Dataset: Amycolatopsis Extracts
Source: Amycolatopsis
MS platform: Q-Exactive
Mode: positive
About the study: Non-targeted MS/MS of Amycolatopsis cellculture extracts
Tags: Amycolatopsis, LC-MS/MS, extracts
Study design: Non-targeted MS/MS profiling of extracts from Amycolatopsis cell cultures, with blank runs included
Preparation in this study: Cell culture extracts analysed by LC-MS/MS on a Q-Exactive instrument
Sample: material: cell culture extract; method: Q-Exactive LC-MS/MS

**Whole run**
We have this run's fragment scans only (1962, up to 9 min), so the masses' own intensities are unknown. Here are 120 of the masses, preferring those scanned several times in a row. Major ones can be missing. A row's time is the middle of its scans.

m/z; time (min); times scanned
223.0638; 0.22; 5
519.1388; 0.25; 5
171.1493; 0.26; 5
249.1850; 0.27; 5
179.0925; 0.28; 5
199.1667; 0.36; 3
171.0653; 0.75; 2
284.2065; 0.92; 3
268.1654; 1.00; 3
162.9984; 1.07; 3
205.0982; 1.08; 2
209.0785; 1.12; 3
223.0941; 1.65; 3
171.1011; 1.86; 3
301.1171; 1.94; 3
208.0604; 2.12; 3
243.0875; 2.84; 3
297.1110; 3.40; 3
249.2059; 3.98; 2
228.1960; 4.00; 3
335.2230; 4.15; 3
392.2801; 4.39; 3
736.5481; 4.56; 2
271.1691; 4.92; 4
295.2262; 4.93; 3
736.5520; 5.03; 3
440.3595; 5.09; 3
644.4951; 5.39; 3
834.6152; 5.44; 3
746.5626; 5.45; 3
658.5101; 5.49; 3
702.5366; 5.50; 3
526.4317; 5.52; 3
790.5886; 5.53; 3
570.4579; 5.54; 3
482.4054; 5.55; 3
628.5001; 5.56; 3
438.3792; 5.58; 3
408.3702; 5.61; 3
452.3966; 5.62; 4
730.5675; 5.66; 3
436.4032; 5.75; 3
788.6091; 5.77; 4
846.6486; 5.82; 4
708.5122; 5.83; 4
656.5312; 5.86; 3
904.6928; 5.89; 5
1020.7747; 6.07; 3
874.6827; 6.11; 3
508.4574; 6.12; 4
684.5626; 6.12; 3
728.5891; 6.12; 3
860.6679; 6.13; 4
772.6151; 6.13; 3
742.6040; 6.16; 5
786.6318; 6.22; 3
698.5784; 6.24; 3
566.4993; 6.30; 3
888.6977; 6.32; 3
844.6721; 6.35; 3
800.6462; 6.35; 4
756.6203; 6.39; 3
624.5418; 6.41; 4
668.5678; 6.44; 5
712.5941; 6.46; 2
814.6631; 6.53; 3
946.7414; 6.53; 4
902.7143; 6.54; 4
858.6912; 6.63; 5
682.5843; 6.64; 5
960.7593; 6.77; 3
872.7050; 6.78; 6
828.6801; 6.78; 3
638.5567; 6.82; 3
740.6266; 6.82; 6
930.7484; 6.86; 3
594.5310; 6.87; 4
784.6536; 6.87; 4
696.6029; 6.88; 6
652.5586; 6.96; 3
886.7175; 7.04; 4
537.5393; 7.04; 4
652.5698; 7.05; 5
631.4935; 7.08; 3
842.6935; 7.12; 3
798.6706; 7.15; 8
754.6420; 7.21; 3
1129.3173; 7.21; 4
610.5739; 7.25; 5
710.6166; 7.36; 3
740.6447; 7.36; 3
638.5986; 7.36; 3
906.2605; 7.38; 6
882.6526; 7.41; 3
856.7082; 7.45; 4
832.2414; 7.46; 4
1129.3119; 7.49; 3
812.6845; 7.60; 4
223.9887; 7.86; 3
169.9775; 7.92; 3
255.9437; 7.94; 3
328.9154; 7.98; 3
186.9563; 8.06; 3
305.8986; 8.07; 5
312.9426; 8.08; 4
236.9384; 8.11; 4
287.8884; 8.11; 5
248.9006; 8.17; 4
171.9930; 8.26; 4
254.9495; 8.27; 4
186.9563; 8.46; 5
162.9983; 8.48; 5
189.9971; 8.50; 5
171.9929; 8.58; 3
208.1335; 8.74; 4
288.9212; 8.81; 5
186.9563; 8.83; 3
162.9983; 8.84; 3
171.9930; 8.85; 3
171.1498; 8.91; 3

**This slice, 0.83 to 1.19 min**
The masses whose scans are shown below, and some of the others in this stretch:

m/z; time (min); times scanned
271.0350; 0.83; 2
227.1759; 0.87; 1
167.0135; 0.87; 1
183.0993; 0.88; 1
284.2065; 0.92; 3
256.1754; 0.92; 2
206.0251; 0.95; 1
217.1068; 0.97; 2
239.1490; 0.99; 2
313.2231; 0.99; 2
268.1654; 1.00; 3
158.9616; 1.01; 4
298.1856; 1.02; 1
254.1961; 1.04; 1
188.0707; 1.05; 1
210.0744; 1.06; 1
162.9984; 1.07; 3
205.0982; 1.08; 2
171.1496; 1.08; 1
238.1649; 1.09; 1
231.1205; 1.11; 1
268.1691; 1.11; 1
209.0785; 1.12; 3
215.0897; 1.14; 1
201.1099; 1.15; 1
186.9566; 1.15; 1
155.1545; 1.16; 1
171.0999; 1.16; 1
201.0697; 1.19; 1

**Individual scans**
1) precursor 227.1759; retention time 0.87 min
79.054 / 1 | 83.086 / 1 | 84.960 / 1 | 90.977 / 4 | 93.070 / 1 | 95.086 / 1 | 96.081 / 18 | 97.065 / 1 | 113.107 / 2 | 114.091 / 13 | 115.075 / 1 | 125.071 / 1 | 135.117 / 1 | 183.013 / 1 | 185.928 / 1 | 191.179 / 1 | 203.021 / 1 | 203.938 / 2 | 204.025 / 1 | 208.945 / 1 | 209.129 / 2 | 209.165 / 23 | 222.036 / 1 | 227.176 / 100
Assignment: Composition C12H23N2O2+; not identified further. Estimated probability 1.00.

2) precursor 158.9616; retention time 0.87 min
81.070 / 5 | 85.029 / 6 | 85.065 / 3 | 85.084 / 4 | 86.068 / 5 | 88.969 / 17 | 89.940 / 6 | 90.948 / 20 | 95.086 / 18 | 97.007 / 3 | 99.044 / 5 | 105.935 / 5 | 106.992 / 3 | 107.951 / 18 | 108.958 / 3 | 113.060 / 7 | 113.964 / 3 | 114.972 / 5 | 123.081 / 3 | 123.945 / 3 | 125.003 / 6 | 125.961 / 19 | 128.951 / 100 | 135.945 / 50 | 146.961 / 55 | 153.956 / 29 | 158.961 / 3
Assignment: Likely salt cluster ion. Estimated probability 0.80.

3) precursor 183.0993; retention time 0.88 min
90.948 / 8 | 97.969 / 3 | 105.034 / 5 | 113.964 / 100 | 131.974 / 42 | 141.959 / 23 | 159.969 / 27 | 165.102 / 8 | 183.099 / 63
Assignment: Likely inorganic or metal-containing ion. Estimated probability 0.80.

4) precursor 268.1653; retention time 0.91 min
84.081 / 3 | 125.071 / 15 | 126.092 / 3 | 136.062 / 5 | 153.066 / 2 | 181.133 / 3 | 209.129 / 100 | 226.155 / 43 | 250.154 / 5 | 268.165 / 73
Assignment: Composition C13H22N3O3+; not identified further. Estimated probability 1.00.

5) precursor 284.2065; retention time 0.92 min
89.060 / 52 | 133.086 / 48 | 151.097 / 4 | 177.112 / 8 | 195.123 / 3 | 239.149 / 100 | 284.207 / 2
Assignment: Precursor loses C2H7N to 239.149. [M+NH4]+ of C12H26O6; best candidate, uncertain: 3,6,9,12,15-Pentaoxaheptadecan-1-ol, CCOCCOCCOCCOCCOCCO. Estimated probability 0.55.
Structure candidates for C12H26O6 [M+NH4]+, most likely first:
3,6,9,12,15-Pentaoxaheptadecan-1-ol, CCOCCOCCOCCOCCOCCO: 0.55
none of these: 0.45

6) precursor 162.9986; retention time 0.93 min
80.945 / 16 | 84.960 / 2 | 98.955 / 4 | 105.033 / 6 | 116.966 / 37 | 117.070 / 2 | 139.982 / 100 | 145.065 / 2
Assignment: Likely inorganic or metal-containing ion. Estimated probability 0.80.

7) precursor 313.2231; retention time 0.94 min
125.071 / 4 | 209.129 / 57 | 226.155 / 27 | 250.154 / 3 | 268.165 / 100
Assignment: Precursor loses C2H7N to 268.165. Candidate ion formulas, none certain: C15H29N4O3+ 0.61. The first would be C15H28N4O3 as [M+H]+.

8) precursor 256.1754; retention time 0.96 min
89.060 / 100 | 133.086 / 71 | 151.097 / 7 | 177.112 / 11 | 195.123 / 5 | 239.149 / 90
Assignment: [M+NH4]+ of C10H22O6: pentaethylene glycol, OCCOCCOCCOCCOCCO. Estimated probability 0.91.
Structure candidates for C10H22O6 [M+NH4]+, most likely first:
pentaethylene glycol, OCCOCCOCCOCCOCCO: 0.91
none of these: 0.09

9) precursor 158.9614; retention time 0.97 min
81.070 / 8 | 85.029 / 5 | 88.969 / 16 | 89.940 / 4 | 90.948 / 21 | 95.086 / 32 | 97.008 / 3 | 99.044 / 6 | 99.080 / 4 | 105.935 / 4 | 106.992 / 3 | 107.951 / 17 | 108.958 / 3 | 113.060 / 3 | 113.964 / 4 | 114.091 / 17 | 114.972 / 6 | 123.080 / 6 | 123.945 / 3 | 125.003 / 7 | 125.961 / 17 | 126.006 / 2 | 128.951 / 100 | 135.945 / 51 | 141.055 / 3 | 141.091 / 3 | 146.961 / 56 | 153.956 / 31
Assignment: Likely salt cluster ion. Estimated probability 0.80.

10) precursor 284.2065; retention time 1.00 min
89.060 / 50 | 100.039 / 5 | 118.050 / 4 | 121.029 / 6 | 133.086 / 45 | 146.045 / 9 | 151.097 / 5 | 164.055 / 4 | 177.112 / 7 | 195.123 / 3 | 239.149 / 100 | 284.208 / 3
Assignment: Precursor loses C2H7N to 239.149. [M+NH4]+ of C12H26O6; best candidate, uncertain: 3,6,9,12,15-Pentaoxaheptadecan-1-ol, CCOCCOCCOCCOCCOCCO. Estimated probability 0.54.
Structure candidates for C12H26O6 [M+NH4]+, most likely first:
3,6,9,12,15-Pentaoxaheptadecan-1-ol, CCOCCOCCOCCOCCOCCO: 0.54
none of these: 0.46

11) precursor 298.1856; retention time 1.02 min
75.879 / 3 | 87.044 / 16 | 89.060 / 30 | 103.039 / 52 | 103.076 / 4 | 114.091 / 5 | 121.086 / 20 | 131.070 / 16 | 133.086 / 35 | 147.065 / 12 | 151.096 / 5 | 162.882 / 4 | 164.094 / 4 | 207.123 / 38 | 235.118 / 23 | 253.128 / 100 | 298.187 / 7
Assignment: Likely formula C12H24O7 ([M+NH4]+, ion C12H28NO7+). Estimated probability 0.97.
Structure candidates for C12H24O7 [M+NH4]+, most likely first:
CCOC(=O)COCCOCCOCCOCCO: 0.48
none of these: 0.52

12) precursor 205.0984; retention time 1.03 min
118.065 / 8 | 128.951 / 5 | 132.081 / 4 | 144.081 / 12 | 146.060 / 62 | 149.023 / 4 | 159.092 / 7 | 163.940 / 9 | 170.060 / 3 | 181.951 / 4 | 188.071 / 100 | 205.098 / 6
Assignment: Tryptophan, C11H12N2O2, [M+H]+, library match (level 2). SMILES NC(Cc1c[nH]c2ccccc12)C(=O)O The spectrum does not separate it from O=C(O)CNCc1c[nH]c2ccccc12.

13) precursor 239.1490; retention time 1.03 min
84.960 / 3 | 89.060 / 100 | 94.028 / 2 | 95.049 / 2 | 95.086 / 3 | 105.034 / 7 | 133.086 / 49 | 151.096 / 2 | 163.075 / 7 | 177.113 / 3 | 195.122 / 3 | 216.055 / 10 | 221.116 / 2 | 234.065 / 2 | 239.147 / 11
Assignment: Appears at about the same time as scan 8, and the two masses fit one molecule, C10H22O6, as [M+NH4]+ there and [M+H]+ here. The ion is then C10H23O6+.

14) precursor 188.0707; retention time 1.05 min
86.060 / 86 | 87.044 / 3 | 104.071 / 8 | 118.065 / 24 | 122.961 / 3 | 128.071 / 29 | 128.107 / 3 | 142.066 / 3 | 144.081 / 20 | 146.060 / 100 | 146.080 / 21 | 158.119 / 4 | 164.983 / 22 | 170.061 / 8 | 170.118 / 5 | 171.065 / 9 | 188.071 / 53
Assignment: Comes out with scan 12, and together they fit one molecule, C11H12N2O2, as [M+H]+ there and [M+H-NH3]+ here. So this ion is probably C11H10NO2+.

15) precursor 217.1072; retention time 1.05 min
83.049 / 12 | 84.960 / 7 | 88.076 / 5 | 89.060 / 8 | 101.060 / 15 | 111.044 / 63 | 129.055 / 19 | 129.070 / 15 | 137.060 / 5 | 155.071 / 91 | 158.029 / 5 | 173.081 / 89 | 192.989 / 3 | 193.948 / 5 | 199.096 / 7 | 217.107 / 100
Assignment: Tentatively Lactone G (AA-DEG), O=C1CCCCC(=O)OCCOCCO1 or a related isomer (C10H16O5, [M+H]+). Estimated probability 0.61.
Structure candidates for C10H16O5 [M+H]+, most likely first:
Lactone G (AA-DEG), O=C1CCCCC(=O)OCCOCCO1: 0.38
none of these: 0.62

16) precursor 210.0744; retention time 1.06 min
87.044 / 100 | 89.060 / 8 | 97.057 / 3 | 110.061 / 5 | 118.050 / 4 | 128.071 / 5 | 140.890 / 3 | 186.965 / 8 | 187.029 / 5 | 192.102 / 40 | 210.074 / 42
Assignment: By mass alone: 89.060 C4H9O2+, 87.044 C4H7O2+.

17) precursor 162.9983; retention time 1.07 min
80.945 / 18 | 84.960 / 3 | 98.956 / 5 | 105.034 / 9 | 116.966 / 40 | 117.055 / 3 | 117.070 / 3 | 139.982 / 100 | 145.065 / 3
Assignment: Likely inorganic or metal-containing ion. Estimated probability 0.80.

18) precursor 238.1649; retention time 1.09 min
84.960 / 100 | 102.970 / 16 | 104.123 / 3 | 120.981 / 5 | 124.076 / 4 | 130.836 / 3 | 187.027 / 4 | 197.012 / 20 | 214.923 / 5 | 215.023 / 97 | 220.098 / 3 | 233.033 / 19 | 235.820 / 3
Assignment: Tentative composition C10H24NO5+. This ion alone may not settle the call. Some main peaks are unassigned, so the spectrum may be mixed.

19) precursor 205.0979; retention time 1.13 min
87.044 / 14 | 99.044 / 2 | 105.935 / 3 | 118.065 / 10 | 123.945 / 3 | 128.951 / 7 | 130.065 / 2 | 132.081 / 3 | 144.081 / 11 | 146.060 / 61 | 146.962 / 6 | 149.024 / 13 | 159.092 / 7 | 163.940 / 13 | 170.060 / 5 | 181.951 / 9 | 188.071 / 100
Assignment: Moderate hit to Tryptophan, c12ccccc1c(CC(N)C(=O)O)c[nH]2; C11H12N2O2 as [M+H]+. The formula is firmer than the structure. Alternative with the same formula: O=C(O)CNCc1c[nH]c2ccccc12.

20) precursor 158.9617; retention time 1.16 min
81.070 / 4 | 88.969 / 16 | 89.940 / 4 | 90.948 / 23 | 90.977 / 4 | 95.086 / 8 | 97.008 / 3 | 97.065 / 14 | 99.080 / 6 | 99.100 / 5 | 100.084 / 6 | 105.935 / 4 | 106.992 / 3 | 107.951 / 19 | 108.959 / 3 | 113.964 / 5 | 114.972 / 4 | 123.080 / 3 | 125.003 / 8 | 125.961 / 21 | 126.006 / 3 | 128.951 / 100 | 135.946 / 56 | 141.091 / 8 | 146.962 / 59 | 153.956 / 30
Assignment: Likely salt cluster ion. Estimated probability 0.80.

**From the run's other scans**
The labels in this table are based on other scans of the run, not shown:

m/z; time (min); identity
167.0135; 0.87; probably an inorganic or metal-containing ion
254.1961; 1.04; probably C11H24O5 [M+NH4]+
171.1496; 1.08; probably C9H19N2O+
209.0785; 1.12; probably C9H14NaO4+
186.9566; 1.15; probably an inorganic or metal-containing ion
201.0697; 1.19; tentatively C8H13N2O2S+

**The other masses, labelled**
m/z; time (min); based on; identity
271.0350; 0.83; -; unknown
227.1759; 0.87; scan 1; C12H23N2O2+
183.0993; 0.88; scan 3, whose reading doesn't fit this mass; unknown
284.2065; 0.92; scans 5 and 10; tentatively 3,6,9,12,15-Pentaoxaheptadecan-1-ol, C12H26O6 [M+NH4]+, usually a lab contaminant
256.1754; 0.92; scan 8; pentaethylene glycol, C10H22O6 [M+NH4]+, usually a lab contaminant
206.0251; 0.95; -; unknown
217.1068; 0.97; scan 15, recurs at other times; tentatively Lactone G (AA-DEG) or an isomer, C10H16O5 [M+H]+, usually a lab contaminant (perhaps background, or a peak's tail)
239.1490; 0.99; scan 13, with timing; probably [M+H]+ of the molecule that gives 256.1754 (pentaethylene glycol), usually a lab contaminant
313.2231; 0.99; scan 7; unknown
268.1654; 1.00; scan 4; C13H22N3O3+
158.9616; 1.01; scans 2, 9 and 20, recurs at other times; probably a salt cluster ion (perhaps background, or a peak's tail)
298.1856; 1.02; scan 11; probably C12H24O7 [M+NH4]+
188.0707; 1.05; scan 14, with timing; probably [M+H-NH3]+ of the molecule that gives 205.0982 (putatively Tryptophan or an isomer)
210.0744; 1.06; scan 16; unknown
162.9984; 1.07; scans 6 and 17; probably an inorganic or metal-containing ion
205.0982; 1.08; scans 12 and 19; putatively Tryptophan or an isomer, C11H12N2O2 [M+H]+
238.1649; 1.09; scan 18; tentatively C10H24NO5+ (the spectrum may be mixed)
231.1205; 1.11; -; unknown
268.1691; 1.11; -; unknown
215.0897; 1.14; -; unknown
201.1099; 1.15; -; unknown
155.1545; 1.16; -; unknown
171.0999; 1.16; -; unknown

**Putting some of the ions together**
- At 0.92 min, 2 masses probably come from one molecule, pentaethylene glycol (C10H22O6), usually a lab contaminant: 256.1754 [M+NH4]+ and 239.1490 [M+H]+.
- At 1.08 min, 2 masses probably come from one molecule, putatively Tryptophan or an isomer (C11H12N2O2): 205.0982 [M+H]+ and 188.0707 [M+H-NH3]+.